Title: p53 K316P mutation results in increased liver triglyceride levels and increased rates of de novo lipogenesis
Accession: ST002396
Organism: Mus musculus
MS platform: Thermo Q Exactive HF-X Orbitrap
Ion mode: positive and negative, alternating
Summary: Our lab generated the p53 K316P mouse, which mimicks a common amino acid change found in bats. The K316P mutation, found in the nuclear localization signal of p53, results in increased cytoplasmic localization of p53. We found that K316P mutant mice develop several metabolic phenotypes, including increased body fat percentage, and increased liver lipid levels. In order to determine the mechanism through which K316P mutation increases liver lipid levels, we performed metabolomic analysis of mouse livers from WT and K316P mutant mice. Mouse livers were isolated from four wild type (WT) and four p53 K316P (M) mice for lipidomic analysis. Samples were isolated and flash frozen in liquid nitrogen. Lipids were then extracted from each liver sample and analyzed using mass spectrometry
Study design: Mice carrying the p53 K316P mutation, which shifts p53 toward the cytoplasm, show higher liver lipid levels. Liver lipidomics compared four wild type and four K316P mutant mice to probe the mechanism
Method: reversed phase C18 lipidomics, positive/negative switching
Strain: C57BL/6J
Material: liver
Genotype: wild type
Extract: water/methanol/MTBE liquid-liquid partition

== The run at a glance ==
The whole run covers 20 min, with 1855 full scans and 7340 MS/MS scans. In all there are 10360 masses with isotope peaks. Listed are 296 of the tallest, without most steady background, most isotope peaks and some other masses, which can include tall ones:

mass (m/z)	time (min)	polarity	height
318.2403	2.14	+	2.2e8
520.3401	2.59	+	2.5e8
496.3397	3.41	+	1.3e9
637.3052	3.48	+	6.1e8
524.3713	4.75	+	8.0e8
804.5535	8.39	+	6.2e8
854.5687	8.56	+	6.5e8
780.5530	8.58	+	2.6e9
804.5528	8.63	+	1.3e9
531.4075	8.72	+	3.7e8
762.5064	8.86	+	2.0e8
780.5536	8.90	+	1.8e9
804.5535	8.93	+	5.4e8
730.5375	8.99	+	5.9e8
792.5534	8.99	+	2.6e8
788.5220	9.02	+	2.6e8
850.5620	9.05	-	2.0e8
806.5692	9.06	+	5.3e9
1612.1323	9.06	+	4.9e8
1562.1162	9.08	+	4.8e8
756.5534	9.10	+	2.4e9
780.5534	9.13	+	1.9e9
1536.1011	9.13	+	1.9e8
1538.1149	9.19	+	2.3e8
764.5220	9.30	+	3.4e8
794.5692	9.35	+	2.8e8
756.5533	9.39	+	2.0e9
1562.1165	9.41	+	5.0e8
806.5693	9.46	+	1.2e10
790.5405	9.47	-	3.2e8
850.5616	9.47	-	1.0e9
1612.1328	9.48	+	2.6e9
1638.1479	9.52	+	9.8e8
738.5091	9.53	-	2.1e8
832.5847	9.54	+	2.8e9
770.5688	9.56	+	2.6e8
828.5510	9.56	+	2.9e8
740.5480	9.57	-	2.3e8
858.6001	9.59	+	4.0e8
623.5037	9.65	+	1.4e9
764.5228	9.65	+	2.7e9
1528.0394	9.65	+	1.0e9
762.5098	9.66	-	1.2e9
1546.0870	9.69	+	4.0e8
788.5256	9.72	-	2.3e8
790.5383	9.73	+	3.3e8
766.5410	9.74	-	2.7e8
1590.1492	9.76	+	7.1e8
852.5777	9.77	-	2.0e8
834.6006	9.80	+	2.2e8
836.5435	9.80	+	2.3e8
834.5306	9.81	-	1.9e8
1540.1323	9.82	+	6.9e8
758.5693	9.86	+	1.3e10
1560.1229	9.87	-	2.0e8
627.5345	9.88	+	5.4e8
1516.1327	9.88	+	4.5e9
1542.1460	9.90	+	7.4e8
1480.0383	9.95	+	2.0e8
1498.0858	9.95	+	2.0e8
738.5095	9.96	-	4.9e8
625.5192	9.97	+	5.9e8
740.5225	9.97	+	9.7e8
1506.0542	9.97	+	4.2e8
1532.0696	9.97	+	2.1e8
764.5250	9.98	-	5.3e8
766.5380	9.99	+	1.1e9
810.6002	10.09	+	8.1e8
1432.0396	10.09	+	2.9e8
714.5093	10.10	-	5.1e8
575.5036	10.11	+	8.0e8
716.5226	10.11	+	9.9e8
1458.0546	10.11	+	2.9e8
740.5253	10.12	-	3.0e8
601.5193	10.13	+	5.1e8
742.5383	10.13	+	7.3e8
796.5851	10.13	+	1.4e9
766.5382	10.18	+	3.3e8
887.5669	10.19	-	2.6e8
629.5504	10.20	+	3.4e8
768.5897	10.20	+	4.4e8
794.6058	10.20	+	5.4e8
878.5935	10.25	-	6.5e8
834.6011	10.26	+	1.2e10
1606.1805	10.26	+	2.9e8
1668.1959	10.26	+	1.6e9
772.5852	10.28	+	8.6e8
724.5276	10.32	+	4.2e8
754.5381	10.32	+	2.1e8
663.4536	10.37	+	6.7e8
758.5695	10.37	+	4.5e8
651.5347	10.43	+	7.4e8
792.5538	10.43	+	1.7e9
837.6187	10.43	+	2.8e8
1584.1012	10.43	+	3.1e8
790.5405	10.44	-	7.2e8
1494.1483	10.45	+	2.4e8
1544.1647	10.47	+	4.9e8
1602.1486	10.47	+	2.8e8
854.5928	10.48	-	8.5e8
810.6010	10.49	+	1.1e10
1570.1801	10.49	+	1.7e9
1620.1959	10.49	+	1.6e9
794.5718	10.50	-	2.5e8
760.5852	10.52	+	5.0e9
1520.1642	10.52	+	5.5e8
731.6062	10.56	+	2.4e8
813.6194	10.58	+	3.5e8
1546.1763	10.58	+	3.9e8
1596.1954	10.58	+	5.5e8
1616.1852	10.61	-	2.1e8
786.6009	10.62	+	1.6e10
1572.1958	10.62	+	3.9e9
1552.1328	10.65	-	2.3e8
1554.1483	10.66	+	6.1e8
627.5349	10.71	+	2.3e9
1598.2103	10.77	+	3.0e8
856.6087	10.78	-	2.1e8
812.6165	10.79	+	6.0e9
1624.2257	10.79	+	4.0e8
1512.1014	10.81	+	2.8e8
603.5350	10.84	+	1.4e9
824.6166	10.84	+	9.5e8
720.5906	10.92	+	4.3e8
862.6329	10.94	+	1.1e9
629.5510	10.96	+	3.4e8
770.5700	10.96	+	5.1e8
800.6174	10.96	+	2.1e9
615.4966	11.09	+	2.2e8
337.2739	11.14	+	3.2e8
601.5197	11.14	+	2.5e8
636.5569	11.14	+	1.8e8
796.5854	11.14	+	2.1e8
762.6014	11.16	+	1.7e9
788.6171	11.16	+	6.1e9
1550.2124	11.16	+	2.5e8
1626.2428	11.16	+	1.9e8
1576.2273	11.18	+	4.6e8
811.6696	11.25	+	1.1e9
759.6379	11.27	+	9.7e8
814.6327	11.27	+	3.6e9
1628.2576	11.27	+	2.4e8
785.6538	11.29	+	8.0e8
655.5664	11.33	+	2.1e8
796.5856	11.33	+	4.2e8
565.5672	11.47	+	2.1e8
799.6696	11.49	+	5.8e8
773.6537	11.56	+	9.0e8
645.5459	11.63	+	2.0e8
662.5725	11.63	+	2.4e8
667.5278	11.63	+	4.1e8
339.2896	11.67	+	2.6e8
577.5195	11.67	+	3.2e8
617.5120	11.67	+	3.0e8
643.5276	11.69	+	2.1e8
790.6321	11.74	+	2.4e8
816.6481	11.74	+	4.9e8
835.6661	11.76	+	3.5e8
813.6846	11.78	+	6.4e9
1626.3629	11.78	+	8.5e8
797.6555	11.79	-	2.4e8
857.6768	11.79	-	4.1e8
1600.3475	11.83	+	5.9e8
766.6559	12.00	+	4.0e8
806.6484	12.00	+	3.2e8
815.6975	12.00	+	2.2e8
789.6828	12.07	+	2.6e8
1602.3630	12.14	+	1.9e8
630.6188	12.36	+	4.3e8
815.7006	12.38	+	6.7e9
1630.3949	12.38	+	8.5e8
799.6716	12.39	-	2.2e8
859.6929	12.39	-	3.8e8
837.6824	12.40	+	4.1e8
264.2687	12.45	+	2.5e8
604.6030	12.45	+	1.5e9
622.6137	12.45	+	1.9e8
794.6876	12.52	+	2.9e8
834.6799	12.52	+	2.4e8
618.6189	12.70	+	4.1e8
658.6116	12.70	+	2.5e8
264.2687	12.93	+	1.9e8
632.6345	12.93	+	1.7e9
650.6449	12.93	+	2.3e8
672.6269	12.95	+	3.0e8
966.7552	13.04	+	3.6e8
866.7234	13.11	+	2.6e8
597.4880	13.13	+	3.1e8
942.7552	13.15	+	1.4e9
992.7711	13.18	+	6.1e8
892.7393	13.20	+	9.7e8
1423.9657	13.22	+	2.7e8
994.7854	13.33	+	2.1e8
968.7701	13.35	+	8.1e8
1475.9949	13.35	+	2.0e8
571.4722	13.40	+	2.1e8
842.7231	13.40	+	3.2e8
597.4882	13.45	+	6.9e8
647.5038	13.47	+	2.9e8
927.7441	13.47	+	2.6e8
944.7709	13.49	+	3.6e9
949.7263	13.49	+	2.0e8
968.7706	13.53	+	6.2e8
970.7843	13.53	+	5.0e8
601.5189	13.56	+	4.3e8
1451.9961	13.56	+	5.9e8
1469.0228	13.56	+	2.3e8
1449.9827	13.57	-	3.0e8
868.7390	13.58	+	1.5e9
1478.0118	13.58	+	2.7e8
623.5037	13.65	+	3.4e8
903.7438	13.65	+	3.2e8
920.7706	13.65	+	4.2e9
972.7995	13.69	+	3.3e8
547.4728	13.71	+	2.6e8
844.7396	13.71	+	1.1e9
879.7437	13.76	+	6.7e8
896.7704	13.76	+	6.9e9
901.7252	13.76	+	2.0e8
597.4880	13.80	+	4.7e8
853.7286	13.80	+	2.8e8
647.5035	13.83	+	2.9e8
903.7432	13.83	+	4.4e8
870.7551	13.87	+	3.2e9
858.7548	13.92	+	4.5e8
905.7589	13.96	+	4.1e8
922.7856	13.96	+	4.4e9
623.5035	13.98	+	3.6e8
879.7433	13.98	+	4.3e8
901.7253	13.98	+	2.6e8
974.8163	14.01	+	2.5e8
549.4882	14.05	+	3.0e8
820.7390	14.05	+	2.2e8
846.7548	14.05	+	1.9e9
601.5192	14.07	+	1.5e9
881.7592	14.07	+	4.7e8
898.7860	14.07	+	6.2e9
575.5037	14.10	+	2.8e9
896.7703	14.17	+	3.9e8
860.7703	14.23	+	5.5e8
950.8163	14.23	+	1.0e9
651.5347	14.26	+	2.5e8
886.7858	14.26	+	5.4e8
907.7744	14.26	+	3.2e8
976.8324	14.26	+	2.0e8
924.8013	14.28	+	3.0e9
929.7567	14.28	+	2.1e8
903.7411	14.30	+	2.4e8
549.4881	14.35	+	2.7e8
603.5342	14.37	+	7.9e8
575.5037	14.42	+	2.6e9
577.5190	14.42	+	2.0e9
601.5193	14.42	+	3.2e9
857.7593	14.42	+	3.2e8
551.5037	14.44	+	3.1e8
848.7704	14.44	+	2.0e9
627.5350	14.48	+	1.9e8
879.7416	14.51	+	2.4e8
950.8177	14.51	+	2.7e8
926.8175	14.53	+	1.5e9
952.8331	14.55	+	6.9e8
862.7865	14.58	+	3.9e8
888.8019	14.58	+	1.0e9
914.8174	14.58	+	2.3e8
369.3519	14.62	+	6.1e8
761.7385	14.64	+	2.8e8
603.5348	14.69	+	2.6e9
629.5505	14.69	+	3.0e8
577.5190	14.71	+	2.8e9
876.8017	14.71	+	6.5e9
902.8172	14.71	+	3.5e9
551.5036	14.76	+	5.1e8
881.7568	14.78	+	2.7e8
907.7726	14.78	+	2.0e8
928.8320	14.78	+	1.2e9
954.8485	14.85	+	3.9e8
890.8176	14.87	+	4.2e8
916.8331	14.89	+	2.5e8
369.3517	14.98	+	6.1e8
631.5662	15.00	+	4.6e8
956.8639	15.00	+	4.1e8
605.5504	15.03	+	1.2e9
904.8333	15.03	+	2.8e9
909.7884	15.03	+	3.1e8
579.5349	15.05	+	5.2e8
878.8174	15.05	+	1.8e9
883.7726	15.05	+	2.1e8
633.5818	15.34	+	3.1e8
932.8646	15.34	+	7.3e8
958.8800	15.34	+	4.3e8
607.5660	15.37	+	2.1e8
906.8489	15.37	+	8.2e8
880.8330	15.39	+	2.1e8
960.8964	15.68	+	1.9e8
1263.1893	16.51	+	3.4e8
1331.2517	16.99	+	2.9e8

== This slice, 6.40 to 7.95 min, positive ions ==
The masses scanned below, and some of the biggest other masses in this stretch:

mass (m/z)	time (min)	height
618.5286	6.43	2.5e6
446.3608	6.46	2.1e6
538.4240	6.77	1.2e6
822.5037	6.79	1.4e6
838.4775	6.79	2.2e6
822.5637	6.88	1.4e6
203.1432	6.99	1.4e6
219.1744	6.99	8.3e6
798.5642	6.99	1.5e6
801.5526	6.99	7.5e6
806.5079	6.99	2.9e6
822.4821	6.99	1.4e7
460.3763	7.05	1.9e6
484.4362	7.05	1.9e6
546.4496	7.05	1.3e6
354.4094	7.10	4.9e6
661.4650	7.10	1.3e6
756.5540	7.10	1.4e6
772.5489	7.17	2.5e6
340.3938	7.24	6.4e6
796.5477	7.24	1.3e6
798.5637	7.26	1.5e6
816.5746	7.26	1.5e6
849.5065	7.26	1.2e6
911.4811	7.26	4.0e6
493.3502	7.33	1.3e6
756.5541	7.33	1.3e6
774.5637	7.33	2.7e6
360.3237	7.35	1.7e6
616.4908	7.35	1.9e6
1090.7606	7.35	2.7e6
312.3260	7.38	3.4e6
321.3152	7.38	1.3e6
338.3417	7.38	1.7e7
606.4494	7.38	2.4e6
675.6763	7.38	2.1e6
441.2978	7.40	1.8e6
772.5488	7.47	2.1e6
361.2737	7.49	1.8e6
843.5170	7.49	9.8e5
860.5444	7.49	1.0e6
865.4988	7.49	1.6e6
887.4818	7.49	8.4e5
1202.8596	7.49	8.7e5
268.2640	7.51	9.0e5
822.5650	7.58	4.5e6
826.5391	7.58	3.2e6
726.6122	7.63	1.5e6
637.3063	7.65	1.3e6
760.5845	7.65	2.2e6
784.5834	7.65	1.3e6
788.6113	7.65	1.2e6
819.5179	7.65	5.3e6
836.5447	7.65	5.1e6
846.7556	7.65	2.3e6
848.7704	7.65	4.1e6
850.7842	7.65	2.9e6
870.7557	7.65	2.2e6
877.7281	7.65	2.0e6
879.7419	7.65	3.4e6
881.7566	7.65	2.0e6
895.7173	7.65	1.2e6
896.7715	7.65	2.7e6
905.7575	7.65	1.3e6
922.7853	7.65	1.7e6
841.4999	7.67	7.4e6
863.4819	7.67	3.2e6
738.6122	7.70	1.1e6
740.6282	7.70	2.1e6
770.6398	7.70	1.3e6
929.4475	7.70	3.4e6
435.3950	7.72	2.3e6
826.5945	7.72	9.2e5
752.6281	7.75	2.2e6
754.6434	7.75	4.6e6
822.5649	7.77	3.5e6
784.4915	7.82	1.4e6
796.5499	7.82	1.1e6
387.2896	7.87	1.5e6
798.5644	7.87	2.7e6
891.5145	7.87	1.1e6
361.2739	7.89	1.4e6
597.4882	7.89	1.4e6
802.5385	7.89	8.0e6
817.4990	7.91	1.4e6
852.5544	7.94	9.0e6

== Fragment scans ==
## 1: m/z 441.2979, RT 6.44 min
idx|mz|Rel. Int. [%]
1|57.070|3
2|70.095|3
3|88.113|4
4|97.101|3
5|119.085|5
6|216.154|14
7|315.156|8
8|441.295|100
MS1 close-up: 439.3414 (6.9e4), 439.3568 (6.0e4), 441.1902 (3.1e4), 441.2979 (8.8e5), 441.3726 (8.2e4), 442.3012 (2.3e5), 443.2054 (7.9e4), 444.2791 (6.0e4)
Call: Low-mass fragments fit 97.101 C7H13+, 88.113 C5H14N+, 57.070 C4H9+.

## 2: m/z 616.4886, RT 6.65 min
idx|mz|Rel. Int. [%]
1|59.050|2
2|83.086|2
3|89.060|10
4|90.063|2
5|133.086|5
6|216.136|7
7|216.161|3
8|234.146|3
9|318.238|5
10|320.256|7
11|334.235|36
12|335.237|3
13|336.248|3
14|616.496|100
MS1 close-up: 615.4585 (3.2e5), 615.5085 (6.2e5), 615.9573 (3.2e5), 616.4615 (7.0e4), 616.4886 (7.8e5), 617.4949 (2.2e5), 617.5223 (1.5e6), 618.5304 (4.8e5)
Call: Low-mass fragments fit 89.060 C4H9O2+, 83.086 C6H11+, 59.050 C3H7O+.

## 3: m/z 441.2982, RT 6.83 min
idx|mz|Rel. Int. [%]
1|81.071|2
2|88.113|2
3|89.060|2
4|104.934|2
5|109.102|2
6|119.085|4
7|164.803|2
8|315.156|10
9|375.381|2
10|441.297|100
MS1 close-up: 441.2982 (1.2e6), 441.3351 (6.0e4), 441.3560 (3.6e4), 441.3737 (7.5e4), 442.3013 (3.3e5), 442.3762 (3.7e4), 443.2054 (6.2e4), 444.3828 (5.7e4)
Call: Ion C26H42NaO4+, likely [M+Na]+ of C26H42O4; structure open.

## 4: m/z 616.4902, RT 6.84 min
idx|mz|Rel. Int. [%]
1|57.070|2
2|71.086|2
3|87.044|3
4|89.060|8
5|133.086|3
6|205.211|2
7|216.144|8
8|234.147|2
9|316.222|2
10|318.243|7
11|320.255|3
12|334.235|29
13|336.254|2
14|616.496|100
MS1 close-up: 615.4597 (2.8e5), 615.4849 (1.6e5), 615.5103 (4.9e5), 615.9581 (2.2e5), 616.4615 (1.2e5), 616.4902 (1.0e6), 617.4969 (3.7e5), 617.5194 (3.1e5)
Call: Low-mass fragments fit 89.060 C4H9O2+, 87.044 C4H7O2+, 71.086 C5H11+, 57.070 C4H9+.

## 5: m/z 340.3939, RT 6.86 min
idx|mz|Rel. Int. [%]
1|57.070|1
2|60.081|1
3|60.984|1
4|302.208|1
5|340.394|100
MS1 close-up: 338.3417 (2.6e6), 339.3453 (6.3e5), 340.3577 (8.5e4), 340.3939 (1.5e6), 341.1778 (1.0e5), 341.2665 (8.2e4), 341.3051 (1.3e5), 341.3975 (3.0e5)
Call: Best ion formula, uncertain: C23H50N+. A better scan would help confirm this.

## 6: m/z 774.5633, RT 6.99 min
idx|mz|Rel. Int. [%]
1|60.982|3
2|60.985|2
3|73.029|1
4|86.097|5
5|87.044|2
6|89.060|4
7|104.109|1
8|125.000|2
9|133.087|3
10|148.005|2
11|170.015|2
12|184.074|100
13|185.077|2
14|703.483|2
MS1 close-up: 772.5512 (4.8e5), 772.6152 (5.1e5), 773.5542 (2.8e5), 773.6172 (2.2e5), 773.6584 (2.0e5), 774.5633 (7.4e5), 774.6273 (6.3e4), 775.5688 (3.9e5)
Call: Ion C42H81NO9P+, likely [M+H]+ of C42H80NO9P; structure open. Estimated probability 0.84. Class: Glycerophospholipids.

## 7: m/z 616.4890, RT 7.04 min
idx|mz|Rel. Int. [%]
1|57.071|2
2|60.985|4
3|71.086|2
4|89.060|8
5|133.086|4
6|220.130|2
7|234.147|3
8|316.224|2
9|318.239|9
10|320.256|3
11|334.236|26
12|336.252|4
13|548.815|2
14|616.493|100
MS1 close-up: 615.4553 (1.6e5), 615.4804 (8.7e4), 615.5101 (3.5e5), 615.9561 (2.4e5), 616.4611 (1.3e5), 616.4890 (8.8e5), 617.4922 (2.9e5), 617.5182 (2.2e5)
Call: Low-mass fragments fit 89.060 C4H9O2+, 71.086 C5H11+, 57.071 C4H9+.

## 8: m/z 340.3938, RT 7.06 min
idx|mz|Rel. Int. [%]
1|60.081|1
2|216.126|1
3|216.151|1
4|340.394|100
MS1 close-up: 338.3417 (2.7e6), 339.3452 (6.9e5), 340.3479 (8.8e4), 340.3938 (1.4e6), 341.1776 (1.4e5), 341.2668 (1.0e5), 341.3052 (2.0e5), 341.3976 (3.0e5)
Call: Best ion formula, uncertain: C23H50N+. A better scan would help confirm this.

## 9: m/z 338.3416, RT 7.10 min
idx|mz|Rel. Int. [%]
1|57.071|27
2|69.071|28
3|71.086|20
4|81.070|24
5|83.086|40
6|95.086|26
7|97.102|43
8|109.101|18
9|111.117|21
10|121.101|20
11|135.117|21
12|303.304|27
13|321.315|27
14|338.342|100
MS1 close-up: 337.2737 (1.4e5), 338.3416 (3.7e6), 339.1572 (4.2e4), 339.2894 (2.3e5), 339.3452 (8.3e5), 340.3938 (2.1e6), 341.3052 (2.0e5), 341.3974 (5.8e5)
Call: FA 22:1 amide, C22H43NO, [M+H]+ (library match). The chain is known only by its carbons and double bonds. Compound class: fatty acid amide.

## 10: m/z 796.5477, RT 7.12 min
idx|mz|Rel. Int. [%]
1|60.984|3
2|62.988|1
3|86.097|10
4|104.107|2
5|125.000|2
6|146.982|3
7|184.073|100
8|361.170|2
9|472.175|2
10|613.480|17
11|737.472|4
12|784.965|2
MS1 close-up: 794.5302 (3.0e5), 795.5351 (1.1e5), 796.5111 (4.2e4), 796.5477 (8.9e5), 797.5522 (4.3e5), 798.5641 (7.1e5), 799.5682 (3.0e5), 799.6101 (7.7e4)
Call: Comes out with scan 6, and together they fit one molecule, C42H80NO9P, as [M+H]+ there and [M+Na]+ here. Without that clue: Ion C44H79NO9P+, likely [M+H]+ of C44H78NO9P; structure open. Estimated probability 0.76. Class: Glycerophospholipids. A better scan would help confirm this.

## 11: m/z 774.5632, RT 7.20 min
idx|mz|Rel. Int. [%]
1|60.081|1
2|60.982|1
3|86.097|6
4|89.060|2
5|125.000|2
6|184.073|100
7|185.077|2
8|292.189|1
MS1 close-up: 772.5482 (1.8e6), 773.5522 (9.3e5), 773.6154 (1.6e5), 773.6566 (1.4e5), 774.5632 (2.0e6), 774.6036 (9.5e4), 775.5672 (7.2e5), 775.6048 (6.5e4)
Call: Probably PC 34:2;O, C42H80NO9P, as [M+H]+. Estimated probability 0.86.

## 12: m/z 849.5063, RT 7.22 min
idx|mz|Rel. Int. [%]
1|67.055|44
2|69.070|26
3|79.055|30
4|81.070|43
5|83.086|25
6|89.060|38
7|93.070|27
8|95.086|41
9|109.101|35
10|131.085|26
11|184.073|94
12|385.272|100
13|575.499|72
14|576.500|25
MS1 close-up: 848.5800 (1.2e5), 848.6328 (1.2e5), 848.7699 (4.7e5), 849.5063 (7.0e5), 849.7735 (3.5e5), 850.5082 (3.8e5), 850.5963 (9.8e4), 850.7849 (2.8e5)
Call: Low-mass fragments fit 109.101 C8H13+, 95.086 C7H11+, 89.060 C4H9O2+, 81.070 C6H9+, 67.055 C5H7+.

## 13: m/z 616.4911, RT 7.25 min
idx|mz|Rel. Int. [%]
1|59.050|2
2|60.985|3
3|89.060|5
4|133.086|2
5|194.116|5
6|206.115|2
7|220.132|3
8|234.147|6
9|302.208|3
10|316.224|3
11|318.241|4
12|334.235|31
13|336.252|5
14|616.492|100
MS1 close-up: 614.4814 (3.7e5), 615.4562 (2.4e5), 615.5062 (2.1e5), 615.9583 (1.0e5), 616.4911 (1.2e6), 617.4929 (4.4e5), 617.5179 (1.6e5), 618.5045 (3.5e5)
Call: Low-mass fragments fit 133.086 C6H13O3+, 89.060 C4H9O2+, 59.050 C3H7O+.

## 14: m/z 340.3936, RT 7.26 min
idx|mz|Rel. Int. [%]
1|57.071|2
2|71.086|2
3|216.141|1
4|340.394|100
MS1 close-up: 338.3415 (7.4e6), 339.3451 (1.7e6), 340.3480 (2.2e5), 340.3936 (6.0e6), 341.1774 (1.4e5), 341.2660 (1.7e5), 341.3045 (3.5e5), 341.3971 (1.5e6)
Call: Best ion formula, uncertain: C23H50N+. Estimated probability 0.74. Class: Organonitrogen compounds. A better scan would help confirm this.

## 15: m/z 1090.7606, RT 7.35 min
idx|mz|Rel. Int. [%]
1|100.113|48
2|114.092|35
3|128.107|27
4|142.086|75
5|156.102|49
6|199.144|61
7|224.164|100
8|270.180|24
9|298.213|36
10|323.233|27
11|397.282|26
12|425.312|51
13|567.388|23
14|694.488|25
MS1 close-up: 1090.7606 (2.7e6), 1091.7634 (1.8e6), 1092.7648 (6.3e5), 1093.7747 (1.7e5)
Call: Ion C55H100N11O11+, likely [M+H]+ of C55H99N11O11; structure open. Estimated probability 0.78.
Candidates for C55H99N11O11 [M+H]+, with the chance of each: CCC1NC(=O)CN(C)C(=O)C(C(C)C)N(C)C(=O)C(CC(C)C)N(C)C(=O)C(CC(C)C)N(C)C(=O)C(C)NC(=O)C(C)NC(=O)C(CC(C)C)N(C)C(=O)C(C(C)C)NC(=O)C(CC(C)C)N(C)C(=O)CN(C)C1=O 0.17 | none of these 0.83

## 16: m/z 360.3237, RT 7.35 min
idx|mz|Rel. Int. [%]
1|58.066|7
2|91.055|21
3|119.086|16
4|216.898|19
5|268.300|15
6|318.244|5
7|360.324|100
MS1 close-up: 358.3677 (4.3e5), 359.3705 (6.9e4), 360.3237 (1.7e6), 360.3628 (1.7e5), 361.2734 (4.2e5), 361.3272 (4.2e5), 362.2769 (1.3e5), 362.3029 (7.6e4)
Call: This mass peaks at the same time as that of scan 9, and the two masses fit one molecule, C22H43NO, as [M+H]+ there and [M+Na]+ here. A weak lead: FA 22:1 amide, C22H43NO, [M+Na]+. This ion alone may not settle the call. Estimated probability 0.91.

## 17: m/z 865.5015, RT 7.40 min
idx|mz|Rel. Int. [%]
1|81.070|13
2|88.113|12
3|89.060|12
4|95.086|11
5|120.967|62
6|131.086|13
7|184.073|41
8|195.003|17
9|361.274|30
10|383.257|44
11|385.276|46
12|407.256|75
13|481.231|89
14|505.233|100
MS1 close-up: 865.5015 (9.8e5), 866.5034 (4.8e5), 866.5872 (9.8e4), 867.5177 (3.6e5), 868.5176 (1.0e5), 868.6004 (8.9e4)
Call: Low-mass fragments fit 131.086 C10H11+, 95.086 C7H11+, 89.060 C4H9O2+, 88.113 C5H14N+, 81.070 C6H9+.

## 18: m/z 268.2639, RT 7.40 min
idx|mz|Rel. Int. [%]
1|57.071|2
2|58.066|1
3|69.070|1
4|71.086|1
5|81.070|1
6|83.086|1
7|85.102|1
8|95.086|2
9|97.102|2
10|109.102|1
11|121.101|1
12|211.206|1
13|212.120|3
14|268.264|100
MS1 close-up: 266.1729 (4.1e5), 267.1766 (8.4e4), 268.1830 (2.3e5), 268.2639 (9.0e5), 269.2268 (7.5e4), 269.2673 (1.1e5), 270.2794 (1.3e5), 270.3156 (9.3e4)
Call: Composition C17H34NO+; not identified further. Estimated probability 1.00.

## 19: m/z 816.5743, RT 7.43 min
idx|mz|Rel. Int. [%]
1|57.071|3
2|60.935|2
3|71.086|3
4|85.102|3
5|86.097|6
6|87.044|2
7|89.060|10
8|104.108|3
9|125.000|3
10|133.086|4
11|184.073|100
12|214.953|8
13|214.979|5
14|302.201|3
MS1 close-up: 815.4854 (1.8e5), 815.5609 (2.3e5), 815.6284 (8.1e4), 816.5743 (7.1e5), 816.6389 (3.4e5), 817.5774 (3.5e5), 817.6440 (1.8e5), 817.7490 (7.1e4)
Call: Best ion formula, uncertain: C44H83NO10P+. This spectrum alone may not be enough to confirm it. Estimated probability 0.60.

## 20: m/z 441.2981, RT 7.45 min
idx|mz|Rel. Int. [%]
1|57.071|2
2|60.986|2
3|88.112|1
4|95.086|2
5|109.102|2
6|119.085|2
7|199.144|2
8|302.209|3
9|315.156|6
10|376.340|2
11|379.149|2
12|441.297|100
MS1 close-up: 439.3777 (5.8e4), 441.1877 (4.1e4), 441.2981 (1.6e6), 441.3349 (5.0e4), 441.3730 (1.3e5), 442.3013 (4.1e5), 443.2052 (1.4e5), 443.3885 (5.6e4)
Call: Best ion formula, uncertain: C26H42NaO4+. A better scan would help confirm this.

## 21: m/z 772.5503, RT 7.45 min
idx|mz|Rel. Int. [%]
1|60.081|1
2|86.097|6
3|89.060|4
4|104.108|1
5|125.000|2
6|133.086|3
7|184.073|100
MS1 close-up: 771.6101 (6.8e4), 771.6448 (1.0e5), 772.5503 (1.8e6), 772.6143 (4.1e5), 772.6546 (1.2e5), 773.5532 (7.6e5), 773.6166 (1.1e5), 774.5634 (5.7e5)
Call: Probably PC 34:3;O, C42H78NO9P, as [M+H]+. Estimated probability 0.87.

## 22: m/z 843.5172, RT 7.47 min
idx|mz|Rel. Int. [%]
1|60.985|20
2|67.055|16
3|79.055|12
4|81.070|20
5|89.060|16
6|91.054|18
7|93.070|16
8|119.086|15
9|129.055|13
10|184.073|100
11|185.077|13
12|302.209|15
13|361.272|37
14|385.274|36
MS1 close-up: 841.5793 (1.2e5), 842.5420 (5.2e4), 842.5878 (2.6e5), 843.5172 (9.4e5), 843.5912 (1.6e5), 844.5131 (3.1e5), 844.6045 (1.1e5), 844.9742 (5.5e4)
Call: Low-mass fragments fit 93.070 C7H9+, 91.054 C7H7+, 89.060 C4H9O2+, 81.070 C6H9+, 67.055 C5H7+.

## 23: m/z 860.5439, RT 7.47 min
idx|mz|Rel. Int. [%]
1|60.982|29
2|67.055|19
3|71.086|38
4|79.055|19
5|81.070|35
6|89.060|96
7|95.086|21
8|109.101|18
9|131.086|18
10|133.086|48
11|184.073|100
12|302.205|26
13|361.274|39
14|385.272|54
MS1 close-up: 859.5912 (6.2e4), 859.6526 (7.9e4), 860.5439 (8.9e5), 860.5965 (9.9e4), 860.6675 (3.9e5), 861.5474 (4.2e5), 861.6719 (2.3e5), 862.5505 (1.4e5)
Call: A weak lead: PS 42:8, C48H78NO10P, [M+H]+. Estimated probability 0.54.

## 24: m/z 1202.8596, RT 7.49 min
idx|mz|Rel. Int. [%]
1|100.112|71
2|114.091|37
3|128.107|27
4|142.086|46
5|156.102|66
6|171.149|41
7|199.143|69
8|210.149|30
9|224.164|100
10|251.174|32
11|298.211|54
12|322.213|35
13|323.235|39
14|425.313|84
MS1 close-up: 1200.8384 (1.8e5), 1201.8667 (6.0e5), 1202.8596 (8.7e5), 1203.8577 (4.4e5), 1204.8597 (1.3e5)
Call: Low-mass fragments fit 100.112 C6H14N+.

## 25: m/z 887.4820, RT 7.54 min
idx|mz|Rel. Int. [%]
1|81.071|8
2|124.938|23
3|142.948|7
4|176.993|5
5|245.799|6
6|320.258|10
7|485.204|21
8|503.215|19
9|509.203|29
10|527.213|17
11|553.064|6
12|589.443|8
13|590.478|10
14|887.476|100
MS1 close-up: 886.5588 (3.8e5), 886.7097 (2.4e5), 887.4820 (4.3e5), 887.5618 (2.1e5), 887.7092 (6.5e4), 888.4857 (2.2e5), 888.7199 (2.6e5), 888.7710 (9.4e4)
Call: Low-mass fragments fit 81.071 C6H9+.

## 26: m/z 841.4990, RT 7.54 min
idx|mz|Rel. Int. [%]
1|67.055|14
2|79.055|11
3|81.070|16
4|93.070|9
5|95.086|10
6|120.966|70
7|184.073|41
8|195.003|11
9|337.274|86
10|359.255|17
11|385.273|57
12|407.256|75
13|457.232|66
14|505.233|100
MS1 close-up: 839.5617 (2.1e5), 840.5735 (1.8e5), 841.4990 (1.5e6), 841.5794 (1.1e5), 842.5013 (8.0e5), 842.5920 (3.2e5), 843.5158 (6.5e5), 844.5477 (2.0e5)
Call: Low-mass fragments fit 95.086 C7H11+, 93.070 C7H9+, 81.070 C6H9+, 79.055 C6H7+, 67.055 C5H7+.

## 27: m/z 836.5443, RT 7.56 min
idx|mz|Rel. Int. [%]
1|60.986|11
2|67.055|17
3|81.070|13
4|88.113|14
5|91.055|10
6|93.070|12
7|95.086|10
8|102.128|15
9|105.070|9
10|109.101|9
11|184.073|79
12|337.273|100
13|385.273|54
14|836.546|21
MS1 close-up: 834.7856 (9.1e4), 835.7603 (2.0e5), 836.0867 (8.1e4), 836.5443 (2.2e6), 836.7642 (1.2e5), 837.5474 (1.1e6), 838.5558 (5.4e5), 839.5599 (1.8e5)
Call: Best ion formula, uncertain: C46H79NO10P+. Estimated probability 0.74. Class: Glycerophospholipids.

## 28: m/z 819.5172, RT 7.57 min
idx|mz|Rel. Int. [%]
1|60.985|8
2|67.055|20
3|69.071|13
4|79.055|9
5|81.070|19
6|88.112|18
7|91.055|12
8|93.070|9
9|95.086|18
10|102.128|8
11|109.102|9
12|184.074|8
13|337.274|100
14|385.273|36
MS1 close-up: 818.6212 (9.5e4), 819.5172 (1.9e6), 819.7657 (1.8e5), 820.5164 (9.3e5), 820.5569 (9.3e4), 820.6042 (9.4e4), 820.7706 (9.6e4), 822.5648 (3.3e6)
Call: Best ion formula, uncertain: C46H76O10P+.

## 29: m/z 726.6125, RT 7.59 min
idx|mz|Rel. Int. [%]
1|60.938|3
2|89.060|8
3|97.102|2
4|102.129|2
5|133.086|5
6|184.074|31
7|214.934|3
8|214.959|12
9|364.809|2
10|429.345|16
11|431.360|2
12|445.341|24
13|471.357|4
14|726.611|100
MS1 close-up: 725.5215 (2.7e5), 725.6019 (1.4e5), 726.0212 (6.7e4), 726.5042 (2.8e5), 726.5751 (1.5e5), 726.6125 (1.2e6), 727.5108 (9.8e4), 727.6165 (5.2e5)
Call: Low-mass fragments fit 97.102 C7H13+, 89.060 C4H9O2+.

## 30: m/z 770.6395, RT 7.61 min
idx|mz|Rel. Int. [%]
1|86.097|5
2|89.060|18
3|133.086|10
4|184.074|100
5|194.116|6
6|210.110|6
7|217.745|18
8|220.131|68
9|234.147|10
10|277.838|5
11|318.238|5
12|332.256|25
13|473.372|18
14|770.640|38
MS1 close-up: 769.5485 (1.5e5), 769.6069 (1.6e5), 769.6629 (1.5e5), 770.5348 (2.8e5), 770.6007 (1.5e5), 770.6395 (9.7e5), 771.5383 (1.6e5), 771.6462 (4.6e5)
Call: Low-mass fragments fit 89.060 C4H9O2+, 86.097 C5H12N+.

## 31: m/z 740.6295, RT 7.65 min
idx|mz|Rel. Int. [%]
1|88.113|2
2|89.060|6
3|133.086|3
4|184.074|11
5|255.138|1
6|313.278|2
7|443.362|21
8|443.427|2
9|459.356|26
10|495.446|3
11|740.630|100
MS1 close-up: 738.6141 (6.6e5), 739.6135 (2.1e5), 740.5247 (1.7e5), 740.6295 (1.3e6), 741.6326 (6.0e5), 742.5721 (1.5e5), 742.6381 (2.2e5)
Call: Low-mass fragments fit 133.086 C6H13O3+, 89.060 C4H9O2+, 88.113 C5H14N+.

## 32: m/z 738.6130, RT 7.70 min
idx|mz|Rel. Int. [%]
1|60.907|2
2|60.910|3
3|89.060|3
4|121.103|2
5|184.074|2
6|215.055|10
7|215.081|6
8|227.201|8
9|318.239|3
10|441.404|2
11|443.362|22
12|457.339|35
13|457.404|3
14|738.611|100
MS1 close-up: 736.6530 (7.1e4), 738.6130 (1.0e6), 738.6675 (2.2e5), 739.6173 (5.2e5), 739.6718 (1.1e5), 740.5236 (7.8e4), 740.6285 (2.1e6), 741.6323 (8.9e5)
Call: Low-mass fragments fit 89.060 C4H9O2+.

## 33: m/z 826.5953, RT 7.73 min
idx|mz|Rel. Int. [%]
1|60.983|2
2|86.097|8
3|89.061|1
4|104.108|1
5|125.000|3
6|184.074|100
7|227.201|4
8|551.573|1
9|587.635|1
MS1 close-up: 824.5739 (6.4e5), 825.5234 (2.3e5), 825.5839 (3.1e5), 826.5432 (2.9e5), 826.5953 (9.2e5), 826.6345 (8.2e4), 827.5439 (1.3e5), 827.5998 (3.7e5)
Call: Probably PC 38:4;O, C46H84NO9P, as [M+H]+. Estimated probability 0.79.

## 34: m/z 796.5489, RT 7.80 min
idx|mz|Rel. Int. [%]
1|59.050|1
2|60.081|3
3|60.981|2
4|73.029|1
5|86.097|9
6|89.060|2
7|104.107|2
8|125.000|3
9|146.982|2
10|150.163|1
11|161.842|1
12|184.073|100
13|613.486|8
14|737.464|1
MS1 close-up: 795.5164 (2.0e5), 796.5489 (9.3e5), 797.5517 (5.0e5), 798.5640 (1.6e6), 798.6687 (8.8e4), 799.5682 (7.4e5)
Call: Best ion formula, uncertain: C42H80NNaO9P+. This ion alone may not settle the call. Estimated probability 0.75.

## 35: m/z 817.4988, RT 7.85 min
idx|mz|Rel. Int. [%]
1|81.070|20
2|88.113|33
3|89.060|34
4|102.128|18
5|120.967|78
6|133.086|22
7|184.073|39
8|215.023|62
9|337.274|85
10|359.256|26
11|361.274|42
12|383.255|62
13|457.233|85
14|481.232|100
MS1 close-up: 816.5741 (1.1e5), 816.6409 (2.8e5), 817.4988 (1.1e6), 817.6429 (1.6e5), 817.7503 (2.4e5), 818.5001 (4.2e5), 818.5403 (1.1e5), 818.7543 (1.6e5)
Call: Low-mass fragments fit 133.086 C6H13O3+, 102.128 C6H16N+, 89.060 C4H9O2+, 88.113 C5H14N+, 81.070 C6H9+.

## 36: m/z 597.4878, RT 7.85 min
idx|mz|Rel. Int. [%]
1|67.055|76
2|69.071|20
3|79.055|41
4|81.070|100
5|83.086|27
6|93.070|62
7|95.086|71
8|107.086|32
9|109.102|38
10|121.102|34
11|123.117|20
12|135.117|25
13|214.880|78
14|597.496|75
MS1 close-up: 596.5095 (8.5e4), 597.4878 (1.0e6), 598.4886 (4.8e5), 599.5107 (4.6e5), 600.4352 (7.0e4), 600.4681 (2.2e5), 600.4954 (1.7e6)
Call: Low-mass fragments fit 95.086 C7H11+, 93.070 C7H9+, 81.070 C6H9+, 79.055 C6H7+, 67.055 C5H7+.

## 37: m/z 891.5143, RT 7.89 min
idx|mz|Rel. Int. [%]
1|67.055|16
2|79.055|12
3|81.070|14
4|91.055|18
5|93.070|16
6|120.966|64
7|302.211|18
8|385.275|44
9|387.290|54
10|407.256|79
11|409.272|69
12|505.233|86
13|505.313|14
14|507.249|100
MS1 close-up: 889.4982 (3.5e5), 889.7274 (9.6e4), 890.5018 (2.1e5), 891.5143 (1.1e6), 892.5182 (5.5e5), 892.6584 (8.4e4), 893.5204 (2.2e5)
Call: Ion C50H77NaO10P+, likely [M+Na]+ of C50H77O10P; structure open. Estimated probability 0.77. Class: Glycerophospholipids.

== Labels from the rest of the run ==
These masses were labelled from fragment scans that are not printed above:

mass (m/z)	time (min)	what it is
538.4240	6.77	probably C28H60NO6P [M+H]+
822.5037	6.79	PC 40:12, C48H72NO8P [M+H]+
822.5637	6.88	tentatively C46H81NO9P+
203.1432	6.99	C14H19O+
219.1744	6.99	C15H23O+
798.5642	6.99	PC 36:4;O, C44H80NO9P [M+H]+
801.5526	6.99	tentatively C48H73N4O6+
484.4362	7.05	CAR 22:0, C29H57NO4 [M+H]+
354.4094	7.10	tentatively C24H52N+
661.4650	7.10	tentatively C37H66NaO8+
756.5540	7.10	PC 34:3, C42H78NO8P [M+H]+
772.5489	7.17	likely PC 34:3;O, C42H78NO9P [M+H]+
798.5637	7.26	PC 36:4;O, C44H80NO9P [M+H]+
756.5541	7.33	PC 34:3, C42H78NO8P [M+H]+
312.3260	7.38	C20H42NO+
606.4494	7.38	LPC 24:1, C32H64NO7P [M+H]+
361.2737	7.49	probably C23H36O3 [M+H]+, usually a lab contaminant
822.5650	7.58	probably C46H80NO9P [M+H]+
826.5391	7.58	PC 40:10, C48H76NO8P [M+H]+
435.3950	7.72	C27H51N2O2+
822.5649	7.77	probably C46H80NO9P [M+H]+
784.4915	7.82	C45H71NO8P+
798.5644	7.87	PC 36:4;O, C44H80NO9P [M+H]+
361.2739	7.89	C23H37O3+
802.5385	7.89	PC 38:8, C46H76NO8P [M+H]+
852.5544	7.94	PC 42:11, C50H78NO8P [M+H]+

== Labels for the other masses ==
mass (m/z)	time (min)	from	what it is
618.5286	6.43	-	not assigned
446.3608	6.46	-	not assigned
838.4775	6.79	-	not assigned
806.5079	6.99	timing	probably [M+Na]+ of the molecule that gives 801.5526 (tentatively C48H69N3O6)
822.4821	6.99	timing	probably [M+K]+ of the molecule that gives 801.5526 (tentatively C48H69N3O6)
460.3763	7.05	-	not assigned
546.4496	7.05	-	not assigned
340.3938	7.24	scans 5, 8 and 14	tentatively C23H50N+
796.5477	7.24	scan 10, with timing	probably C44H78NO9P [M+H]+, though it may just be [M+Na]+ of the molecule that gives 774.5637 (likely PC 34:2;O)
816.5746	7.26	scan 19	tentatively C44H83NO10P+
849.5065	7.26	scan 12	not assigned
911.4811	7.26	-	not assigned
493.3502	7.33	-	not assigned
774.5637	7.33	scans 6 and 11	likely PC 34:2;O, C42H80NO9P [M+H]+
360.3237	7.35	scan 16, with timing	probably [M+Na]+ of the molecule that gives 338.3417 (putatively FA 22:1 amide), usually a lab contaminant
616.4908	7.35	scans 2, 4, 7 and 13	not assigned
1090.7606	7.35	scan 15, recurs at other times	probably C55H99N11O11 [M+H]+ (perhaps background, or a peak's tail)
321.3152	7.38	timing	probably [M+H-NH3]+ of the molecule that gives 338.3417 (putatively FA 22:1 amide), usually a lab contaminant
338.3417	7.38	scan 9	putatively FA 22:1 amide, C22H43NO [M+H]+, usually a lab contaminant
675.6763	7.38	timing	probably [2M+H]+ of the molecule that gives 338.3417 (putatively FA 22:1 amide), usually a lab contaminant
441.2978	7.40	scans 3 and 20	probably C26H42O4 [M+Na]+
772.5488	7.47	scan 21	likely PC 34:3;O, C42H78NO9P [M+H]+
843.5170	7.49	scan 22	not assigned
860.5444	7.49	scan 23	tentatively PS 42:8, C48H78NO10P [M+H]+
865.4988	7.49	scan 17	not assigned
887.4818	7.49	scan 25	not assigned
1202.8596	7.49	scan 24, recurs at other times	not assigned (perhaps background, or a peak's tail)
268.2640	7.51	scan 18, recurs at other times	C17H34NO+ (perhaps background, or a peak's tail)
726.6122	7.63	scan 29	not assigned
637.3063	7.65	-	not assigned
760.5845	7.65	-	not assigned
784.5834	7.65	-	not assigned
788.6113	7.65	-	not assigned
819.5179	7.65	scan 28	tentatively C46H76O10P+, which with 841.4999 and 863.4819 fits [M+H]+ of C46H75O10P
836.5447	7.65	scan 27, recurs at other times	tentatively C46H79NO10P+ (perhaps background, or a peak's tail)
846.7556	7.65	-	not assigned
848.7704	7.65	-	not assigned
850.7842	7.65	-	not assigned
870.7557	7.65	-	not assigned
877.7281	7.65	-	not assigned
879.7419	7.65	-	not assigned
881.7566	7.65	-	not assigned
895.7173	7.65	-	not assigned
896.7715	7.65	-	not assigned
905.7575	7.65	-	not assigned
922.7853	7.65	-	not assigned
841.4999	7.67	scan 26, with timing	probably [M+Na]+ of the molecule that gives 819.5179 (tentatively C46H75O10P)
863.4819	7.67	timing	probably [M+2Na-H]+ of the molecule that gives 819.5179 (tentatively C46H75O10P)
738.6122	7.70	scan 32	not assigned
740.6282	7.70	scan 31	not assigned
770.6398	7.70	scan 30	not assigned
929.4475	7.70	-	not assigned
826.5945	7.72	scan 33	likely PC 38:4;O, C46H84NO9P [M+H]+
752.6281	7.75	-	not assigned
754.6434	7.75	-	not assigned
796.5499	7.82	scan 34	tentatively C42H80NNaO9P+
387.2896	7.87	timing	probably an in-source fragment of the molecule that gives 891.5145 (C50H77O10P)
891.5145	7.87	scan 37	probably C50H77O10P [M+Na]+
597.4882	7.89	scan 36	not assigned
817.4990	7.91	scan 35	not assigned

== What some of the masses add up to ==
- At 6.99 min, 3 masses probably come from one molecule, C48H69N3O6: 801.5526 [M+NH4]+, 806.5079 [M+Na]+ and 822.4821 [M+K]+.
- At 7.38 min, 4 masses probably come from one molecule, putatively FA 22:1 amide (C22H43NO), usually a lab contaminant: 338.3417 [M+H]+, 360.3237 [M+Na]+, 675.6763 [2M+H]+ and 321.3152 [M+H-NH3]+.
- At 7.65 min, 3 masses probably come from one molecule, C46H75O10P: 819.5179 [M+H]+, 841.4999 [M+Na]+ and 863.4819 [M+2Na-H]+.
- At 7.87 min, 2 masses probably come from one molecule, C50H77O10P: 891.5145 [M+Na]+ and 387.2896 fragment.